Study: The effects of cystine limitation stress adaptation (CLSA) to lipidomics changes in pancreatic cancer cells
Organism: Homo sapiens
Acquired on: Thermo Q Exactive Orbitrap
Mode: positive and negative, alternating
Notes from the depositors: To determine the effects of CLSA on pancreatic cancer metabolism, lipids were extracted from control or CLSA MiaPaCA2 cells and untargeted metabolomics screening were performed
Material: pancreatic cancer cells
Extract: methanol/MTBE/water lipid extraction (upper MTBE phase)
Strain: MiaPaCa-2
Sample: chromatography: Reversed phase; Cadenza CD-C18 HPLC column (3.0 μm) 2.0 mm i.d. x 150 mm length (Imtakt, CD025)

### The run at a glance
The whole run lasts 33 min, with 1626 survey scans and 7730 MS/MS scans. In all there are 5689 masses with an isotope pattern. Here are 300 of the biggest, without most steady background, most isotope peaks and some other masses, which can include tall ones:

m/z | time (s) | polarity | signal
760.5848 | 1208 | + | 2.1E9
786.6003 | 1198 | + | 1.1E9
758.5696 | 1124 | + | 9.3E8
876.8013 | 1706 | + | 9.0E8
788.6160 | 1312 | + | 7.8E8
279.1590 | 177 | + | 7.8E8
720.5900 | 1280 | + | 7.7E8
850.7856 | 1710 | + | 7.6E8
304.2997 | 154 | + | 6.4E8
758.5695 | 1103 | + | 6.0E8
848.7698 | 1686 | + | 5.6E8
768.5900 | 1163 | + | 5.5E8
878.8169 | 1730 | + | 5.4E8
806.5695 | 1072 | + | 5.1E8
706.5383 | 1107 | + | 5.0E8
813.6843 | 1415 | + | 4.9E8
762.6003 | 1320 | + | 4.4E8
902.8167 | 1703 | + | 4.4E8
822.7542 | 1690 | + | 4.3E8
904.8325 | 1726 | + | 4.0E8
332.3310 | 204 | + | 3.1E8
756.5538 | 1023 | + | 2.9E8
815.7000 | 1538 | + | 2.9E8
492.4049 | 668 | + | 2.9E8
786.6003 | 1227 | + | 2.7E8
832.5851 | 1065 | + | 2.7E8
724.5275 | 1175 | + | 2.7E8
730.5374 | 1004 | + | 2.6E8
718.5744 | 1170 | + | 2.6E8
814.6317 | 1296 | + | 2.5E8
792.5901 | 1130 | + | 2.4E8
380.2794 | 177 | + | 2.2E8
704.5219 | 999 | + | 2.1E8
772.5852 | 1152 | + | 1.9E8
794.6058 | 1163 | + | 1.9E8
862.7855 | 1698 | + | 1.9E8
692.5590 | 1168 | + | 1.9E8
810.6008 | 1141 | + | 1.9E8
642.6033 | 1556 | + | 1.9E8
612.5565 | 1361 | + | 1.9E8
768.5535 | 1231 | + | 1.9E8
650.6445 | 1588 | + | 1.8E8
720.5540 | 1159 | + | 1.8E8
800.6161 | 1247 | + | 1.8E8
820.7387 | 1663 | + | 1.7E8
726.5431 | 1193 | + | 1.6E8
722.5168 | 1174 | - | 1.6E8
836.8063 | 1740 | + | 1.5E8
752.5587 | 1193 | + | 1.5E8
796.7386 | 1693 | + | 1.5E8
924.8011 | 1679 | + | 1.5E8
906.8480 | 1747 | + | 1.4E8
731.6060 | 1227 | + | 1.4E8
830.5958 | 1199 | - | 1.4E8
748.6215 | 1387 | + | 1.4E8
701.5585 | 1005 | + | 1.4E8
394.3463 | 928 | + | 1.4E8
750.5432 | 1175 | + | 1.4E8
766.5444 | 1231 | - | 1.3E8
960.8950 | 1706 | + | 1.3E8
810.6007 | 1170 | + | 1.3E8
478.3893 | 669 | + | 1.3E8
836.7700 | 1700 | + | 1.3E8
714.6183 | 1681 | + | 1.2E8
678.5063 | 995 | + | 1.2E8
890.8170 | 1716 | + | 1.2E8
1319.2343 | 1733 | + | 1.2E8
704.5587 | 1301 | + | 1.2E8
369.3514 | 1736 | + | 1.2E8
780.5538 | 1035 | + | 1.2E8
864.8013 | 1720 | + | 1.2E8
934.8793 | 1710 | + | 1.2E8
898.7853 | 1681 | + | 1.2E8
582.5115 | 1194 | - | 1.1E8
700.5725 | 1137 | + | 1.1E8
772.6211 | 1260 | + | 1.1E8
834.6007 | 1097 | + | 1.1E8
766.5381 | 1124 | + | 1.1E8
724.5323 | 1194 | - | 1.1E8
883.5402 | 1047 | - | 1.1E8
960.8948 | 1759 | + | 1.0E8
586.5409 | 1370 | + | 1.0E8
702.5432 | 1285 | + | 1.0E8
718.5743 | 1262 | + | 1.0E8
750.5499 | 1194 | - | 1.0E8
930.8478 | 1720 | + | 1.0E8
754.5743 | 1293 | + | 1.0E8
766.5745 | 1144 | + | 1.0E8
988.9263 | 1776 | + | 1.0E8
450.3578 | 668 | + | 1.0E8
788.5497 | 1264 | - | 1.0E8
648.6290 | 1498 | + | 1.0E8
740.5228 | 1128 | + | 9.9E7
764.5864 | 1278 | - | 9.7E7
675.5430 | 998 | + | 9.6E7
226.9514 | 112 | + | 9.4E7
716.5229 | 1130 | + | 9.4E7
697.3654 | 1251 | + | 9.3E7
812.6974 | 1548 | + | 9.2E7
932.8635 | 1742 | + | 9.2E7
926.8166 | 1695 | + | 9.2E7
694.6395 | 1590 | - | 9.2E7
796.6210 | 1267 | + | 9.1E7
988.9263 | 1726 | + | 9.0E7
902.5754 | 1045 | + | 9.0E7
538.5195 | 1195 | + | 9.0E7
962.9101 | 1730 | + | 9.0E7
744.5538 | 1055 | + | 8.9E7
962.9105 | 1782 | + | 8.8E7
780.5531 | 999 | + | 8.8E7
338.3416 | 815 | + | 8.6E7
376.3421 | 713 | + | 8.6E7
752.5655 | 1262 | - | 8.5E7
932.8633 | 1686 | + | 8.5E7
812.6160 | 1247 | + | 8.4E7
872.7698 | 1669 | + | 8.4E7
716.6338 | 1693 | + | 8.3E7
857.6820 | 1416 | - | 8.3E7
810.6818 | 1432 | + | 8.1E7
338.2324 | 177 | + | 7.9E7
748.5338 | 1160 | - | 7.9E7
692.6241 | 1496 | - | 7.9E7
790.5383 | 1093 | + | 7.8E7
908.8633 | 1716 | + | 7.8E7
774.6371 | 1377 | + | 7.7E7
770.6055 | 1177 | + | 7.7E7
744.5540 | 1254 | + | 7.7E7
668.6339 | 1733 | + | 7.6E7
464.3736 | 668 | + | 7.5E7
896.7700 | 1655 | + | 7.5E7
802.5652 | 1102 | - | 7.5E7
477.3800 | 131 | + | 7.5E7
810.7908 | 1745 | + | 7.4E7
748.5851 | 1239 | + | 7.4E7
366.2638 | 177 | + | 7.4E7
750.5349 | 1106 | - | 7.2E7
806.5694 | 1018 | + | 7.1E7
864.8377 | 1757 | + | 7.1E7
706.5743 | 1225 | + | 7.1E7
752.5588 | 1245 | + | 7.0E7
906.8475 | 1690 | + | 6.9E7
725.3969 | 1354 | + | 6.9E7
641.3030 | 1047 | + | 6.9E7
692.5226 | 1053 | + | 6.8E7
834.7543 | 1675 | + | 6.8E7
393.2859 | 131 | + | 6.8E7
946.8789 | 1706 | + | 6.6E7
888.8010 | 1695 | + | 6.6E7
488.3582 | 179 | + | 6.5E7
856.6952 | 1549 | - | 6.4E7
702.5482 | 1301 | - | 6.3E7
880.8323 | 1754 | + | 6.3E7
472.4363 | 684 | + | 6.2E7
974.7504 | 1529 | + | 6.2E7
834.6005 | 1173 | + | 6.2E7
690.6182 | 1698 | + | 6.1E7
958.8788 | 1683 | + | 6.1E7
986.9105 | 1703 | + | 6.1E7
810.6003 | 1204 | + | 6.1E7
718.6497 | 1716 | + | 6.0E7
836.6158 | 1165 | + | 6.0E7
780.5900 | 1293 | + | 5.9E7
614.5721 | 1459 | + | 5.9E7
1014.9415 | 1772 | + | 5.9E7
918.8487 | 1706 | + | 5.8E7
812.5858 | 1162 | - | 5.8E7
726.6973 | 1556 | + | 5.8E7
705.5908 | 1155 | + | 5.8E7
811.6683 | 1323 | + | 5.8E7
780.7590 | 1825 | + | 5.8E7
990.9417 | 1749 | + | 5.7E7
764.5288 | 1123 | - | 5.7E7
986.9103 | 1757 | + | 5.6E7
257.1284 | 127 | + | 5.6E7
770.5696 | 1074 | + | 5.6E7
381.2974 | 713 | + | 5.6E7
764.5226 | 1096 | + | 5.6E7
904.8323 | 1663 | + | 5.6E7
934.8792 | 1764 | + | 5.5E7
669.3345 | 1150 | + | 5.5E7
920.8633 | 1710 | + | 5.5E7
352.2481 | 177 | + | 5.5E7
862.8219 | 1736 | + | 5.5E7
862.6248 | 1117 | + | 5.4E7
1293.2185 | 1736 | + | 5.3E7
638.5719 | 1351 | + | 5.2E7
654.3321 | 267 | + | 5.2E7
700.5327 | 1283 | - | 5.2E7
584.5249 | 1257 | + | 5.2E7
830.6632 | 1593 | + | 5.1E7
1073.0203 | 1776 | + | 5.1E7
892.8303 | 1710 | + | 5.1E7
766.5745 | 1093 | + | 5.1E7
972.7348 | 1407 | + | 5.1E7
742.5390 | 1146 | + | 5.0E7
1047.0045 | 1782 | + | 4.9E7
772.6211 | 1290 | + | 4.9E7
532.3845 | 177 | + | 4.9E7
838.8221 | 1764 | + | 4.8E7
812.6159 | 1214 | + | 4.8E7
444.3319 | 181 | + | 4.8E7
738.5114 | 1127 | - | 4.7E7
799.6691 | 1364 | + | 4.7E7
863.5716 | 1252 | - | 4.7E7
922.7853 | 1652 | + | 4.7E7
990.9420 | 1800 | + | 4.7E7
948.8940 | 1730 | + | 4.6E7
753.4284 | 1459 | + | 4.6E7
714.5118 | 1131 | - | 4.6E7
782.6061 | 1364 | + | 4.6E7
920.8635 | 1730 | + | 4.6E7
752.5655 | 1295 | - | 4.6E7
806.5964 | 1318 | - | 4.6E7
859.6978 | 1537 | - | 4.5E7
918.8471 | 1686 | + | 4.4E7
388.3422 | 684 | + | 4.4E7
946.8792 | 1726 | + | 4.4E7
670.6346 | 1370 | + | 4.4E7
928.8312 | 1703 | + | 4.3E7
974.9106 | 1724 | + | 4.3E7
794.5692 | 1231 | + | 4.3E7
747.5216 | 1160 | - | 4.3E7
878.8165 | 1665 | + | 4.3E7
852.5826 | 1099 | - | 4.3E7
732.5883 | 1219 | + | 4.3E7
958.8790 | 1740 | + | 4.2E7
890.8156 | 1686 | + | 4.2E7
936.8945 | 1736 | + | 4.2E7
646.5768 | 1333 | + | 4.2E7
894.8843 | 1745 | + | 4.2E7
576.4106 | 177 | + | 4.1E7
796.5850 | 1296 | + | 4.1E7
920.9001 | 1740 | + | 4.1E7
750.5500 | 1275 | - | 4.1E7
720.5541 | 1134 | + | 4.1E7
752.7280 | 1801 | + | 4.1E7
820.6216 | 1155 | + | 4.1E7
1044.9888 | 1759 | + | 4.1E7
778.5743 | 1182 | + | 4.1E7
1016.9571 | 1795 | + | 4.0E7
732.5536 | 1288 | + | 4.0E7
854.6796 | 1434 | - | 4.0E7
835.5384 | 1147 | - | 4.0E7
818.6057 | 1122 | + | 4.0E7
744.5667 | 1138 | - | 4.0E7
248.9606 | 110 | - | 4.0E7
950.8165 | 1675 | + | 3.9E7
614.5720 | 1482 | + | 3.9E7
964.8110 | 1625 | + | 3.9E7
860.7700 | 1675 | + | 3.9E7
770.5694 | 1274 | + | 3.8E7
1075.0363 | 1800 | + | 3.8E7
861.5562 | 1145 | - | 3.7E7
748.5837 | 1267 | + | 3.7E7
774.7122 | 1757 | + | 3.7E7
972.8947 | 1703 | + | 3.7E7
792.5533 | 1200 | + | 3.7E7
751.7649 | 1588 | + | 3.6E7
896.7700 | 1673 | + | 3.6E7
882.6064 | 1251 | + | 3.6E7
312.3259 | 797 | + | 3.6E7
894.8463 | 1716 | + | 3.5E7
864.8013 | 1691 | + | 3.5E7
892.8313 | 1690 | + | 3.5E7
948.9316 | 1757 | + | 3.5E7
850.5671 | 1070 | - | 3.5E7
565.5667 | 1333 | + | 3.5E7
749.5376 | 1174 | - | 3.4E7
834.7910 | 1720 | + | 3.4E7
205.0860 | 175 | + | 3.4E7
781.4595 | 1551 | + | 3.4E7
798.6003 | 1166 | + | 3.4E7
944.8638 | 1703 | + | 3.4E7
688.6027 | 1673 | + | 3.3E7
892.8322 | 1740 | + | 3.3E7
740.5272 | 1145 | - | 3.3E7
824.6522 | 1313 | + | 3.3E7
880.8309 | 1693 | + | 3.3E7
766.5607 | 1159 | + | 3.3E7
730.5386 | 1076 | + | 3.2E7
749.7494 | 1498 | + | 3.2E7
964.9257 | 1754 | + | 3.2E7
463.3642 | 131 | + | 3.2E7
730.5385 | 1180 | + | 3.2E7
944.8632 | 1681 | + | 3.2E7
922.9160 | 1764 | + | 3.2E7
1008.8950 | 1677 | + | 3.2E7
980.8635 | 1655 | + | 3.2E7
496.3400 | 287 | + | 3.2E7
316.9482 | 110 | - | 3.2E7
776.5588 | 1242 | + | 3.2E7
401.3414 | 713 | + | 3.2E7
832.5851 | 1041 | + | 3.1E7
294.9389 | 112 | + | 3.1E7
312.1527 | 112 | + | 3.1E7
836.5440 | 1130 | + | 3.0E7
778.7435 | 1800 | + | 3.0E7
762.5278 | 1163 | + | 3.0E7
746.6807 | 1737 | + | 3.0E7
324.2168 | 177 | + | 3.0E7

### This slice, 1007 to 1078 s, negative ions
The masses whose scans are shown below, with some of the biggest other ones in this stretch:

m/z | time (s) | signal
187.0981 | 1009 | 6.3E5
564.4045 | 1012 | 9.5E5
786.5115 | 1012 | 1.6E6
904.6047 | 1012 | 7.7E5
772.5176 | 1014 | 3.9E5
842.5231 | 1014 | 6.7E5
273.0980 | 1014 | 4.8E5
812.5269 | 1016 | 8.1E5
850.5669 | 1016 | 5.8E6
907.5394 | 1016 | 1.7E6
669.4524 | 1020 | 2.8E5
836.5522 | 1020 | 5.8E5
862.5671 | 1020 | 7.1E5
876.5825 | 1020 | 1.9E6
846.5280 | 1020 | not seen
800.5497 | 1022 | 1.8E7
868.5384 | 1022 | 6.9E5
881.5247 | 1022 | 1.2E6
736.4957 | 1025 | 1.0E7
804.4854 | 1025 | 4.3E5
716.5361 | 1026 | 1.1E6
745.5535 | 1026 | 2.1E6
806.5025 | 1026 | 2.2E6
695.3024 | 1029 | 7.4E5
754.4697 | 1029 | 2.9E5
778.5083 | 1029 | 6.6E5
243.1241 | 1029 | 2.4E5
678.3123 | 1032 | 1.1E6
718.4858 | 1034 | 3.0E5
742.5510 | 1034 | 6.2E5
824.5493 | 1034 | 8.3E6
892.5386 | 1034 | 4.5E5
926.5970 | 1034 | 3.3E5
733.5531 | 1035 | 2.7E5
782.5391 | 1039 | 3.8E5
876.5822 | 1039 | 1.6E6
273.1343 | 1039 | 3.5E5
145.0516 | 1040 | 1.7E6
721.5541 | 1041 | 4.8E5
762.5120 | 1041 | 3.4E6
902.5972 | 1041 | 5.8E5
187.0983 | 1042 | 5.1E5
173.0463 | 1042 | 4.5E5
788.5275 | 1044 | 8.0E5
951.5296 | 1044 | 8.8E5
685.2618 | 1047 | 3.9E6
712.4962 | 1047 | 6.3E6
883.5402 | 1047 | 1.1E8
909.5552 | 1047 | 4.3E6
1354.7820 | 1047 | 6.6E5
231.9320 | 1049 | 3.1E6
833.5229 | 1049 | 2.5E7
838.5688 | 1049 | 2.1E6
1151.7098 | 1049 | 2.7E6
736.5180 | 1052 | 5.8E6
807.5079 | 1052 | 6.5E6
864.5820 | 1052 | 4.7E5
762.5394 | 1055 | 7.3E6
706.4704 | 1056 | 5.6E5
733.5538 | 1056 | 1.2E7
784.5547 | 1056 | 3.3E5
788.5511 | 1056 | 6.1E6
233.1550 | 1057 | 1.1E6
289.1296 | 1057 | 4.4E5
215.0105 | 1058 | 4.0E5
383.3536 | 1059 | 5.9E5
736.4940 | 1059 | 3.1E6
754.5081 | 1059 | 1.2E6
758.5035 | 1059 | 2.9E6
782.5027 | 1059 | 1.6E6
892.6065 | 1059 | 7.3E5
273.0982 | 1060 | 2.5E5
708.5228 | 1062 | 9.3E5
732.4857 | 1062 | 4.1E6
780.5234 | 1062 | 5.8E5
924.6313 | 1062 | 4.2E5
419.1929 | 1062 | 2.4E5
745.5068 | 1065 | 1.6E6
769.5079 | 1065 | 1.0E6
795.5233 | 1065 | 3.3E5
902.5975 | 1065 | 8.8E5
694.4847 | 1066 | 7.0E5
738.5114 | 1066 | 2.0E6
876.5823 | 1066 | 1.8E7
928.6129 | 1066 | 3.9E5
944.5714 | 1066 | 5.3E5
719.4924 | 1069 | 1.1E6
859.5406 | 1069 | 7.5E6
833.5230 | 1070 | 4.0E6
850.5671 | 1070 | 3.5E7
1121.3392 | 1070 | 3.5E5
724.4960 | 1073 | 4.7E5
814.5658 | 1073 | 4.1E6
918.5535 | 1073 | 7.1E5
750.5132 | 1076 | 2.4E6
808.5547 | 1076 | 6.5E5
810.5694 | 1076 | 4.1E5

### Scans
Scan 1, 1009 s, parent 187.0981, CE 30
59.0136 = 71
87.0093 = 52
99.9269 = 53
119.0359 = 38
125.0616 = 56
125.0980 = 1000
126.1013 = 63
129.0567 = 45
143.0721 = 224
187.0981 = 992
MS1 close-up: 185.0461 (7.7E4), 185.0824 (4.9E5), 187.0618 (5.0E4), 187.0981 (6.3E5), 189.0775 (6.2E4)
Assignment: Likely formula C9H16O4 ([M-H]-, ion C9H15O4-).
Structure candidates for C9H16O4 [M-H]-, most likely first: Azelaic acid, O=C(O)CCCCCCCC(=O)O 17%; Aspinonene, CC(O)C=CC(O)(CO)C1OC1C 4%; not listed 79%

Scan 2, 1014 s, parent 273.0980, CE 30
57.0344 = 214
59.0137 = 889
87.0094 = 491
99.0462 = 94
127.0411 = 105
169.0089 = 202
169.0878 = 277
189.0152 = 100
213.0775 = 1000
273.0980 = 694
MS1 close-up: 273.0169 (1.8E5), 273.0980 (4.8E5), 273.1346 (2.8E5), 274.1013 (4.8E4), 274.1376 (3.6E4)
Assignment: Ion formula C12H17O7-; adduct and structure open.

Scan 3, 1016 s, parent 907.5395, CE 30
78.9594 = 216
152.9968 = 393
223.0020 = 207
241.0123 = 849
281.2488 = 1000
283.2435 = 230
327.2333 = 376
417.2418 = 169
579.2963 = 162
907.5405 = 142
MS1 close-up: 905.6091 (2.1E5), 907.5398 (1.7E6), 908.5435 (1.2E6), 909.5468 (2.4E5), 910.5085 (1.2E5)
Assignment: Fragments are those of a phosphatidylinositol. Mass fits PI 18:1_22:6, C49H81O13P, as [M-H]-. Double-bond positions are not determined.

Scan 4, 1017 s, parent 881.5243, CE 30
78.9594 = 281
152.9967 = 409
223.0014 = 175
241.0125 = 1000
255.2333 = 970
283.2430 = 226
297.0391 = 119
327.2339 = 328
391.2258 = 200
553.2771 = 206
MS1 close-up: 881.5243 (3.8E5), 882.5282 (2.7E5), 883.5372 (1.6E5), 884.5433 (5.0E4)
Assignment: Likely formula C47H79O13P ([M-H]-, ion C47H78O13P-).

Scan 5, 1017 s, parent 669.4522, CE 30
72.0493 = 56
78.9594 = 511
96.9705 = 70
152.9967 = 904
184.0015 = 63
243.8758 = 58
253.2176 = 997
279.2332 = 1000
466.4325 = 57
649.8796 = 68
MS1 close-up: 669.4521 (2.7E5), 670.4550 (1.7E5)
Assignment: Lipid: PA 16:1_18:2 (C37H67O8P, [M-H]-). Chain lengths come from the fragments; sn-positions and double-bond positions are open.

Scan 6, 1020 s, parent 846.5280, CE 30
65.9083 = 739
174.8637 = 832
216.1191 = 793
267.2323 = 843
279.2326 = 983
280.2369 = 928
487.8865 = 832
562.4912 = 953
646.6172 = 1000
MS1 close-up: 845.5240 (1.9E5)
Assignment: Best ion formula, uncertain: C47H77NO10P-. Some main peaks are unassigned, so the spectrum may be mixed.

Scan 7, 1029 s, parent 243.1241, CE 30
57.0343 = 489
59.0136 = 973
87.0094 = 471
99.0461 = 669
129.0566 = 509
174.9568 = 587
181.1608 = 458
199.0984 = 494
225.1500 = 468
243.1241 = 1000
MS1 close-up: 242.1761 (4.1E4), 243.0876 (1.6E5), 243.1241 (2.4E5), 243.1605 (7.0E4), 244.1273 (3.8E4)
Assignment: Best ion formula, uncertain: C12H19O5-. The spectrum may be mixed.

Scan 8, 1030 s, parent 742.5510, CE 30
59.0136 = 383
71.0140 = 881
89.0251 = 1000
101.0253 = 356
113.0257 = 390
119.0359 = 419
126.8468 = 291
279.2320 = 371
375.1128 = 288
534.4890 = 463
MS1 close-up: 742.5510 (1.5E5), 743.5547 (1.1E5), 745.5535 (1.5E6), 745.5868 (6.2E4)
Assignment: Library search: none. No confident formula. By mass alone: 89.0251 C3H5O3-, 71.0140 C3H3O2-, 59.0136 C2H3O2-. Possible markers: 89.0251 (lactate).

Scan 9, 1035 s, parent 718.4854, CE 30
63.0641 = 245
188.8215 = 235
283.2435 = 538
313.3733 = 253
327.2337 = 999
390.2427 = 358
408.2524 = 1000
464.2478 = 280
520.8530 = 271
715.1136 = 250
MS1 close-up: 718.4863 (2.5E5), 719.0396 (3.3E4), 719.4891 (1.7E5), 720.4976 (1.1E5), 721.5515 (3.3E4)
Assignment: Lipid PE O-36:7 (C41H70NO7P, [M-H]-); chains and positions are not fixed.

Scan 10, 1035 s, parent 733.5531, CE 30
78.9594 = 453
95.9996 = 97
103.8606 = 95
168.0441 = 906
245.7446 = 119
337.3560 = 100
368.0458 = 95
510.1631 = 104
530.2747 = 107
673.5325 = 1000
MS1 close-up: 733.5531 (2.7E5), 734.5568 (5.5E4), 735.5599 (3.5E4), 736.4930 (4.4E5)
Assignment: sphingomyelin; SM 33:1;O2; C38H77N2O6P; [M+HCOO]-. Sum composition; the individual chains are not resolved.

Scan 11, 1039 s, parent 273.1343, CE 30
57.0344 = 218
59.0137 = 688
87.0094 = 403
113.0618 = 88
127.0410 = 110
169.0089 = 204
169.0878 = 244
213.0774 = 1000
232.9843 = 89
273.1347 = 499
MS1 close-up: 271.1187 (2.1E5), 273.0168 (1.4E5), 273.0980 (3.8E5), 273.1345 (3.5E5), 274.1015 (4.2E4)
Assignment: Ion formula C13H21O6-; adduct and structure open.

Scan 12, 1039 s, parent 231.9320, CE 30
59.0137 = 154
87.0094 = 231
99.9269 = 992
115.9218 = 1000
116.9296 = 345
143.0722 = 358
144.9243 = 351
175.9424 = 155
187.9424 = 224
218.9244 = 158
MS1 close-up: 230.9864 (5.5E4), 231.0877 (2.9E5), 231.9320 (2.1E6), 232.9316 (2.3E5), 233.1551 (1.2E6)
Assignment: Likely inorganic or metal-containing ion.

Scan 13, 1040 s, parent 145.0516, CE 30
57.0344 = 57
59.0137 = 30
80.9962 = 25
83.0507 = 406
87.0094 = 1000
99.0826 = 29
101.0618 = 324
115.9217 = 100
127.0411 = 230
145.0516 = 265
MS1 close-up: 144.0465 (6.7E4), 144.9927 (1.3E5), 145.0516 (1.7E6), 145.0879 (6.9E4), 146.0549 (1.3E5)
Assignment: Best ion formula, uncertain: C6H9O4-.

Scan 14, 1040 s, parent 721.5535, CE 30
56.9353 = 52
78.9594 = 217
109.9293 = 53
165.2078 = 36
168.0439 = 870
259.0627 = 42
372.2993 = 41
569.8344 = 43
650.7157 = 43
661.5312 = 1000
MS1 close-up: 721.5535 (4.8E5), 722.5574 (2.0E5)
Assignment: Lipid: SM 32:0;O2 (C37H77N2O6P, [M+HCOO]-). Only the total of carbons and double bonds is known.

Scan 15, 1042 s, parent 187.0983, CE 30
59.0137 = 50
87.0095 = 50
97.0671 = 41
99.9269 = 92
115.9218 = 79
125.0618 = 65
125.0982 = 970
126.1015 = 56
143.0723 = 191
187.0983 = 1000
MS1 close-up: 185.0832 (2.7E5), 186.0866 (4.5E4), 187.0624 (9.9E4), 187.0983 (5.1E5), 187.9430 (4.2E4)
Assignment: Best ion formula, uncertain: C9H15O4-. This spectrum alone may not be enough to confirm it.

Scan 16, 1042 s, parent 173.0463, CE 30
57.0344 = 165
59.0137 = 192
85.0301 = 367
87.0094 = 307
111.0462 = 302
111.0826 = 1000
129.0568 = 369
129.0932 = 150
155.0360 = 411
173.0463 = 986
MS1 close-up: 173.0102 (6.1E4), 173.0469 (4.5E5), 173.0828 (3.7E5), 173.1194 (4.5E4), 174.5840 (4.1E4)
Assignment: Ion formula C7H9O5-; adduct and structure open. The spectrum may be mixed.

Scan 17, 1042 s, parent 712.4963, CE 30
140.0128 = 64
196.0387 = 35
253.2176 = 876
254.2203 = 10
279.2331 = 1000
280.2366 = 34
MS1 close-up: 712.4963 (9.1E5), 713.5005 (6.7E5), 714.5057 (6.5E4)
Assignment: Lipid: PE 16:1_18:2 (C39H72NO8P, [M-H]-).

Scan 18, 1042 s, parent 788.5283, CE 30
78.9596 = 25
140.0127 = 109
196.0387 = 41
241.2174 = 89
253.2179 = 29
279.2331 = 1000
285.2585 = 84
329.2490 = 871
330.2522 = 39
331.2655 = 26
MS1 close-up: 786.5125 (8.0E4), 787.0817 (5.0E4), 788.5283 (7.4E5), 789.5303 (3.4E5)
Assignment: Fragments are those of a phosphatidylethanolamine. Mass fits PE 18:2_22:5, C45H76NO8P, as [M-H]-.

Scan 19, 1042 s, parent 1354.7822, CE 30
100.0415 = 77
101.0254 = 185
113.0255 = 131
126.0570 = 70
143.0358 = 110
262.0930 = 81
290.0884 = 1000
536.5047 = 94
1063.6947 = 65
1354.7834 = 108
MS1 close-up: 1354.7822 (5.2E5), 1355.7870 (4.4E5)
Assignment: Tentatively GM2 d20:1/14:0, CCCCCCCCCCCCCCCC=CC(O)C(COC1OC(CO)C(OC2OC(CO)C(OC3OC(CO)C(O)C(O)C3NC(C)=O)C(OC3(C(=O)O)CC(O)C(NC(C)=O)C(C(O)C(O)CO)O3)C2O)C(O)C1O)NC(=O)CCCCCCCCCCCCC or a related isomer (C65H117N3O26, [M-H]-).

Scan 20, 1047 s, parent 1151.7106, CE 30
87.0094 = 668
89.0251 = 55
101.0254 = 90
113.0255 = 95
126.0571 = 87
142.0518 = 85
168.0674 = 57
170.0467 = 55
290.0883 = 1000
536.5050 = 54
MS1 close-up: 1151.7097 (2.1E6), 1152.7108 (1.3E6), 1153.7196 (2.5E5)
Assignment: Likely formula C57H104N2O21 ([M-H]-, ion C57H103N2O21-).

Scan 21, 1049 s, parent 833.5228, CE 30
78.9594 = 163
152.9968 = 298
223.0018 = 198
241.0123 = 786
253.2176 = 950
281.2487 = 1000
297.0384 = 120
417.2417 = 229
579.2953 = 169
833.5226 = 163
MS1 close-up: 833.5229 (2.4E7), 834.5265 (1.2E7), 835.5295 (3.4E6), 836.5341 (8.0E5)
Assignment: [M-H]- of PI 16:1_18:1, C43H79O13P (rule-based lipid annotation).

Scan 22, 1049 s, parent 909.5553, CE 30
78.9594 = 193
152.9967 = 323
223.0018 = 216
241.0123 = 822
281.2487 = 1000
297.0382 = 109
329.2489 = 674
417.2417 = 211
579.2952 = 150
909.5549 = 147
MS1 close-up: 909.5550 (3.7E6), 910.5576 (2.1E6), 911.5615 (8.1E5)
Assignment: Likely formula C49H83O13P ([M-H]-, ion C49H82O13P-).

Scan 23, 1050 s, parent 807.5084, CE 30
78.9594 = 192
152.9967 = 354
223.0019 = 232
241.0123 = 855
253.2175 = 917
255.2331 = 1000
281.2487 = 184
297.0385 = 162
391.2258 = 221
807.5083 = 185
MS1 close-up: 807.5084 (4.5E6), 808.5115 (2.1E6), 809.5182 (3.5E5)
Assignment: Likely formula C41H77O13P ([M-H]-, ion C41H76O13P-).

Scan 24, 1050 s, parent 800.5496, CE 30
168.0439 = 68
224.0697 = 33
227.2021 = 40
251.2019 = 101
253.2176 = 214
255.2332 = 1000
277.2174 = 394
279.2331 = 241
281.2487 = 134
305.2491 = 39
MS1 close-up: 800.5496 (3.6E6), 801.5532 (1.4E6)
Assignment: Likely formula C42H78NO8P ([M+HCOO]-, ion C43H79NO10P-). Likely class: Glycerophospholipids.

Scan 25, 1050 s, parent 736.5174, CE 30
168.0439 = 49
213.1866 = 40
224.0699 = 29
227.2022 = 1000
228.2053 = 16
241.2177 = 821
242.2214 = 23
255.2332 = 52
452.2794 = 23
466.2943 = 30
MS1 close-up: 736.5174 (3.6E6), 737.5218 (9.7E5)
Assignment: Likely formula C37H74NO8P ([M+HCOO]-, ion C38H75NO10P-).

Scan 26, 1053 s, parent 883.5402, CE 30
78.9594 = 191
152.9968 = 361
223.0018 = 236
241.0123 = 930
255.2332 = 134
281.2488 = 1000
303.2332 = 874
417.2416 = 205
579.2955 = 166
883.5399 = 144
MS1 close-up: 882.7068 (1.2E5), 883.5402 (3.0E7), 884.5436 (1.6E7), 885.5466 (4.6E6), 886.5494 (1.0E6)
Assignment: Likely formula C47H81O13P ([M-H]-, ion C47H80O13P-). Likely class: Glycerophospholipids.

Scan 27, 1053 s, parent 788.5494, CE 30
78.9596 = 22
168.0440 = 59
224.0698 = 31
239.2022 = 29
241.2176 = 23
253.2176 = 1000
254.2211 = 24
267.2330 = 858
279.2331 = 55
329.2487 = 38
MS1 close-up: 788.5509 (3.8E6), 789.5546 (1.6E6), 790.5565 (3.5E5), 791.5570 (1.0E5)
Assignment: Likely formula C41H78NO8P ([M+HCOO]-, ion C42H79NO10P-).

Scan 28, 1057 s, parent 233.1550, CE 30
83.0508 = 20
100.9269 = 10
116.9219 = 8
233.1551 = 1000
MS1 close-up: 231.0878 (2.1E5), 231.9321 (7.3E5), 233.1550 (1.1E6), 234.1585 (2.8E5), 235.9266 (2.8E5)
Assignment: Ion formula C15H21O2-; adduct and structure open.

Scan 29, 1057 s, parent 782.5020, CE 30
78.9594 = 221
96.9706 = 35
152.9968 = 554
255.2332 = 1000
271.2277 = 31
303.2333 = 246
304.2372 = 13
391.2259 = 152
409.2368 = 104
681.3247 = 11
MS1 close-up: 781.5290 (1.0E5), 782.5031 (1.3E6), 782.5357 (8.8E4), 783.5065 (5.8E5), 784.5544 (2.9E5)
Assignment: Ion formula C42H73NO10P-; adduct and structure open. Likely class: Glycerophospholipids.

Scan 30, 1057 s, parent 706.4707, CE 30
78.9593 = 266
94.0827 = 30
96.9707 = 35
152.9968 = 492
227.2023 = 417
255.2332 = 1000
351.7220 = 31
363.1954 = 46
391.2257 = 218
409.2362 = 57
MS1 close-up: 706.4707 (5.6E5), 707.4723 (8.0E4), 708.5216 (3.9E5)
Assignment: Likely formula C36H70NO10P ([M-H]-, ion C36H69NO10P-).

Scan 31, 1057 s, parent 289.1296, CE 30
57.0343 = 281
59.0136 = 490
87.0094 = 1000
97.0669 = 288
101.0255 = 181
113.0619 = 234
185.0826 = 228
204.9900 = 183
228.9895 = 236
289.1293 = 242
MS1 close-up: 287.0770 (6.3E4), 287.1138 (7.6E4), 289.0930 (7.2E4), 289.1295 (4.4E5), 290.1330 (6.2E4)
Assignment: Best ion formula, uncertain: C13H21O7-.

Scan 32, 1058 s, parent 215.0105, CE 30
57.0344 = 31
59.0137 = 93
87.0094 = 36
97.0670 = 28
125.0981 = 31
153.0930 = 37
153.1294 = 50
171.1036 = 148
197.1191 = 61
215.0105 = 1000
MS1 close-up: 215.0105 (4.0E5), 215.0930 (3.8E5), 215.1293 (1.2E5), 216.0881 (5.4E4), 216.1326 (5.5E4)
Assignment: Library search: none. No confident formula. By mass alone: 87.0094 C3H3O3-, 59.0137 C2H3O2-, 57.0344 C3H5O-. The spectrum may be mixed.

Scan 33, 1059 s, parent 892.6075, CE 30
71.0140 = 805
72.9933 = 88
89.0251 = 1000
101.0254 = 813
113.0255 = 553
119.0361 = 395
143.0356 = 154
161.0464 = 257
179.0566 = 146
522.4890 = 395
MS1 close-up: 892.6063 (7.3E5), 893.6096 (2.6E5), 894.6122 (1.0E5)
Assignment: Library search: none. No confident formula. By mass alone: 89.0251 C3H5O3-, 72.9933 C2HO3-, 71.0140 C3H3O2-. Possible markers: 89.0251 (lactate).

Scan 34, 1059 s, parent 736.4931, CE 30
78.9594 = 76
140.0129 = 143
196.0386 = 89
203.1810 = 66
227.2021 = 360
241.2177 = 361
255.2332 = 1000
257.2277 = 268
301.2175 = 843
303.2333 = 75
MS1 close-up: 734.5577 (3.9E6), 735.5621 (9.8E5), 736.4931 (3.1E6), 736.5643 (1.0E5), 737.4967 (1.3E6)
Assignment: The fragments point to phosphatidylethanolamine: PE 16:0_20:5, C41H72NO8P, [M-H]-.

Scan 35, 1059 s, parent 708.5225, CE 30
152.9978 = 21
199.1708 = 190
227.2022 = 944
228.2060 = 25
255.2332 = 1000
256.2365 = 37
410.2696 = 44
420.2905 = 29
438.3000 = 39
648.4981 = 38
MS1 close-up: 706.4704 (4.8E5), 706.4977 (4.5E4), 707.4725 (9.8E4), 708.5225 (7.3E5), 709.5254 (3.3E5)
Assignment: A weak lead: PC O-28:0, C36H74NO7P, [M+HCOO]-.

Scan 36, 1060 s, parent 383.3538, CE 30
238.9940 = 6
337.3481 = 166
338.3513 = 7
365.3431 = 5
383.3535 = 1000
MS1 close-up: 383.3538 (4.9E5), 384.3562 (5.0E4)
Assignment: Ion formula C24H47O3-; adduct and structure open.

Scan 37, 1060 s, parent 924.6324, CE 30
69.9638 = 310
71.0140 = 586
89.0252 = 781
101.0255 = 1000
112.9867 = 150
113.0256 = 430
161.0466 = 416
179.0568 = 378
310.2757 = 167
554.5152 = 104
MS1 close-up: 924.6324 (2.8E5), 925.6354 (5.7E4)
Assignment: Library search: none. No confident formula. By mass alone: 89.0252 C3H5O3-, 71.0140 C3H3O2-. Possible markers: 89.0252 (lactate).

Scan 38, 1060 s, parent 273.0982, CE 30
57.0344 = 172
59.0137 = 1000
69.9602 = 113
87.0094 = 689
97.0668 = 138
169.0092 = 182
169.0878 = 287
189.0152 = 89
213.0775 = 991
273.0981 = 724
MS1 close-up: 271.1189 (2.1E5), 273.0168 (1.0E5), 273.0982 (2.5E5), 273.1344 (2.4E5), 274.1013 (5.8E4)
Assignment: Ion formula C12H17O7-; adduct and structure open.

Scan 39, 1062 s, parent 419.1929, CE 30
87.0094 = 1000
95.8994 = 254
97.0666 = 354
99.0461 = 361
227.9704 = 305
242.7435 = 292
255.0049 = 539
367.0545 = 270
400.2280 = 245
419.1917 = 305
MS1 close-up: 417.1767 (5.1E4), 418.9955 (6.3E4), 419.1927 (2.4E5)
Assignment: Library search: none. No confident formula. By mass alone: 97.0666 C6H9O-, 87.0094 C3H3O3-.

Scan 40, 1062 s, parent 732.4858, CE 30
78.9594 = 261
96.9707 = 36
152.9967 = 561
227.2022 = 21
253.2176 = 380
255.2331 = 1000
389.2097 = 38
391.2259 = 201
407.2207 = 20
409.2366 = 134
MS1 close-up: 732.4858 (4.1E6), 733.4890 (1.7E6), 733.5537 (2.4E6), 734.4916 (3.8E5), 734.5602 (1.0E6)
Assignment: A weak lead: PS 32:1, C38H72NO10P, [M-H]-.

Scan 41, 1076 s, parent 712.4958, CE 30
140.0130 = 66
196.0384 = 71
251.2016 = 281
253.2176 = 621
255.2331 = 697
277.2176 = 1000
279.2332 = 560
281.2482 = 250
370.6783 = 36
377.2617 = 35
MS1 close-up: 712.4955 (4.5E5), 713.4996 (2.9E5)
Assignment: phosphatidylethanolamine; PE 34:3; C39H72NO8P; [M-H]-. Sum composition; the individual chains are not resolved.

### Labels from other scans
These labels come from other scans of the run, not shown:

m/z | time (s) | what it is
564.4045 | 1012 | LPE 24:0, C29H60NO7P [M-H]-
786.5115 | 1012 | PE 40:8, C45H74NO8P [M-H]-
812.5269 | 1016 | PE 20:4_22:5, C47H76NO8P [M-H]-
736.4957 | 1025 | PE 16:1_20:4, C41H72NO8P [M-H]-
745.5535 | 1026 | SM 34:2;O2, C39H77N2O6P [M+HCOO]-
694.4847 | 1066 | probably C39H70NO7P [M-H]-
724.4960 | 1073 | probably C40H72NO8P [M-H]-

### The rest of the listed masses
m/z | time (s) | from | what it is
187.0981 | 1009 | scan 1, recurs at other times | probably C9H16O4 [M-H]- (perhaps background, or a peak's tail)
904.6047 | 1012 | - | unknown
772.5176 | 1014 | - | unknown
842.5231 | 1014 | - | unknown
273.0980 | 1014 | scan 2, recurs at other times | C12H17O7- (perhaps background, or a peak's tail)
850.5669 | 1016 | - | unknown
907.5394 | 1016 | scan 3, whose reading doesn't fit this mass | unknown
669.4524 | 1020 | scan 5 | PA 16:1_18:2, C37H67O8P [M-H]-
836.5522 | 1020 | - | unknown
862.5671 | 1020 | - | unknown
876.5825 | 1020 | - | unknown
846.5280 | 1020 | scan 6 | tentatively C47H77NO10P- (the spectrum may be mixed) (not in the survey scan, so doubtful)
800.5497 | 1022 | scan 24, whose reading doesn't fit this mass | unknown
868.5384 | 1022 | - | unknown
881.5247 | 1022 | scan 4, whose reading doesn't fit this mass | unknown
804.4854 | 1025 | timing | probably [M-H+HCOONa]- of the molecule that gives 736.4957 (PE 16:1_20:4)
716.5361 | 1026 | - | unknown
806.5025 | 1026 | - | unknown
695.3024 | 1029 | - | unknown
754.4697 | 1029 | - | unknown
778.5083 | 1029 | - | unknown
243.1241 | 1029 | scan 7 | tentatively C12H19O5- (the spectrum may be mixed)
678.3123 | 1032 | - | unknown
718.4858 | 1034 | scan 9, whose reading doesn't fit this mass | unknown
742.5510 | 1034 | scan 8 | unknown
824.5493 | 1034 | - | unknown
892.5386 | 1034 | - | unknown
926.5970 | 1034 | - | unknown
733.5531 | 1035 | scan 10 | SM 33:1;O2, C38H77N2O6P [M+HCOO]-
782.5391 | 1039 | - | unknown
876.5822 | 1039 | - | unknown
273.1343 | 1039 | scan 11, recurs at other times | C13H21O6- (perhaps background, or a peak's tail)
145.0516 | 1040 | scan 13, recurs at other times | tentatively C6H9O4- (perhaps background, or a peak's tail)
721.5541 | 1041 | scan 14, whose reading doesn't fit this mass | unknown
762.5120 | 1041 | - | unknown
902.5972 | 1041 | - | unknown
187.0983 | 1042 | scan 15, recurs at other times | tentatively C9H15O4- (perhaps background, or a peak's tail)
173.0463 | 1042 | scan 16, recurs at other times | C7H9O5- (the spectrum may be mixed) (perhaps background, or a peak's tail)
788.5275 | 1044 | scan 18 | PE 18:2_22:5, C45H76NO8P [M-H]-
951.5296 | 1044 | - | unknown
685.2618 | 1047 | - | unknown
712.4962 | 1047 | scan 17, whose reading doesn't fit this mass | unknown
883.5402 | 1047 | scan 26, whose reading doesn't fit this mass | unknown
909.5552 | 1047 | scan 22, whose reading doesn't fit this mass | unknown
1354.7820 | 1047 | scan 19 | tentatively GM2 d20:1/14:0 or an isomer, C65H117N3O26 [M-H]-
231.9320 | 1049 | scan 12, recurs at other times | probably an inorganic or metal-containing ion (perhaps background, or a peak's tail)
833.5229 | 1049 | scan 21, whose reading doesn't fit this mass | unknown
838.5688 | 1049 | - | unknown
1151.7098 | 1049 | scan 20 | probably C57H104N2O21 [M-H]-
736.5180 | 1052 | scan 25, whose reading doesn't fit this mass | unknown
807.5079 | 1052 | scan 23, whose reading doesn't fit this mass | unknown
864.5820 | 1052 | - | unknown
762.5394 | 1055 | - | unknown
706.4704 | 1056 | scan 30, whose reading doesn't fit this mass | unknown
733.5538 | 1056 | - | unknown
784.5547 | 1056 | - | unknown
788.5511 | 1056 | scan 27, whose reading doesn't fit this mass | unknown
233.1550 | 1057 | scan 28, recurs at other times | C15H21O2- (perhaps background, or a peak's tail)
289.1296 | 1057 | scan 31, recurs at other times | tentatively C13H21O7- (perhaps background, or a peak's tail)
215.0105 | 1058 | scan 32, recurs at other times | unknown (perhaps background, or a peak's tail)
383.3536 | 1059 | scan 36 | C24H47O3-
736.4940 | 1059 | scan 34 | PE 16:0_20:5, C41H72NO8P [M-H]-
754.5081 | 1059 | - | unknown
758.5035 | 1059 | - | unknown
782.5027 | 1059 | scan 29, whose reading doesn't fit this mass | unknown
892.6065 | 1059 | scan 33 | unknown
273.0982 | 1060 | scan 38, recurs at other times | C12H17O7- (perhaps background, or a peak's tail)
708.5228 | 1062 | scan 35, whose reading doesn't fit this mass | unknown
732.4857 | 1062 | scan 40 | tentatively PS 32:1, C38H72NO10P [M-H]-
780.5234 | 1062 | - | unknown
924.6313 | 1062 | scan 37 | unknown
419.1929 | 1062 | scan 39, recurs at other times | unknown (perhaps background, or a peak's tail)
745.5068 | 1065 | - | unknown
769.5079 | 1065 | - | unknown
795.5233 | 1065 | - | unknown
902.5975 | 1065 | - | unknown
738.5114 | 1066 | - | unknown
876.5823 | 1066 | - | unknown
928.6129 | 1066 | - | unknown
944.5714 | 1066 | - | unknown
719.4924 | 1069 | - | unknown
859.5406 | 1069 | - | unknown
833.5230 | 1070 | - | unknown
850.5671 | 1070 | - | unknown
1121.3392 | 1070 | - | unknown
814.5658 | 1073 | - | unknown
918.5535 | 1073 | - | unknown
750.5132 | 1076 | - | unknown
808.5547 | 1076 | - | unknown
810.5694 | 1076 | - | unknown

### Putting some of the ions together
- At 1025 s, 2 masses probably come from one molecule, PE 16:1_20:4 (C41H72NO8P): 736.4957 [M-H]- and 804.4854 [M-H+HCOONa]-.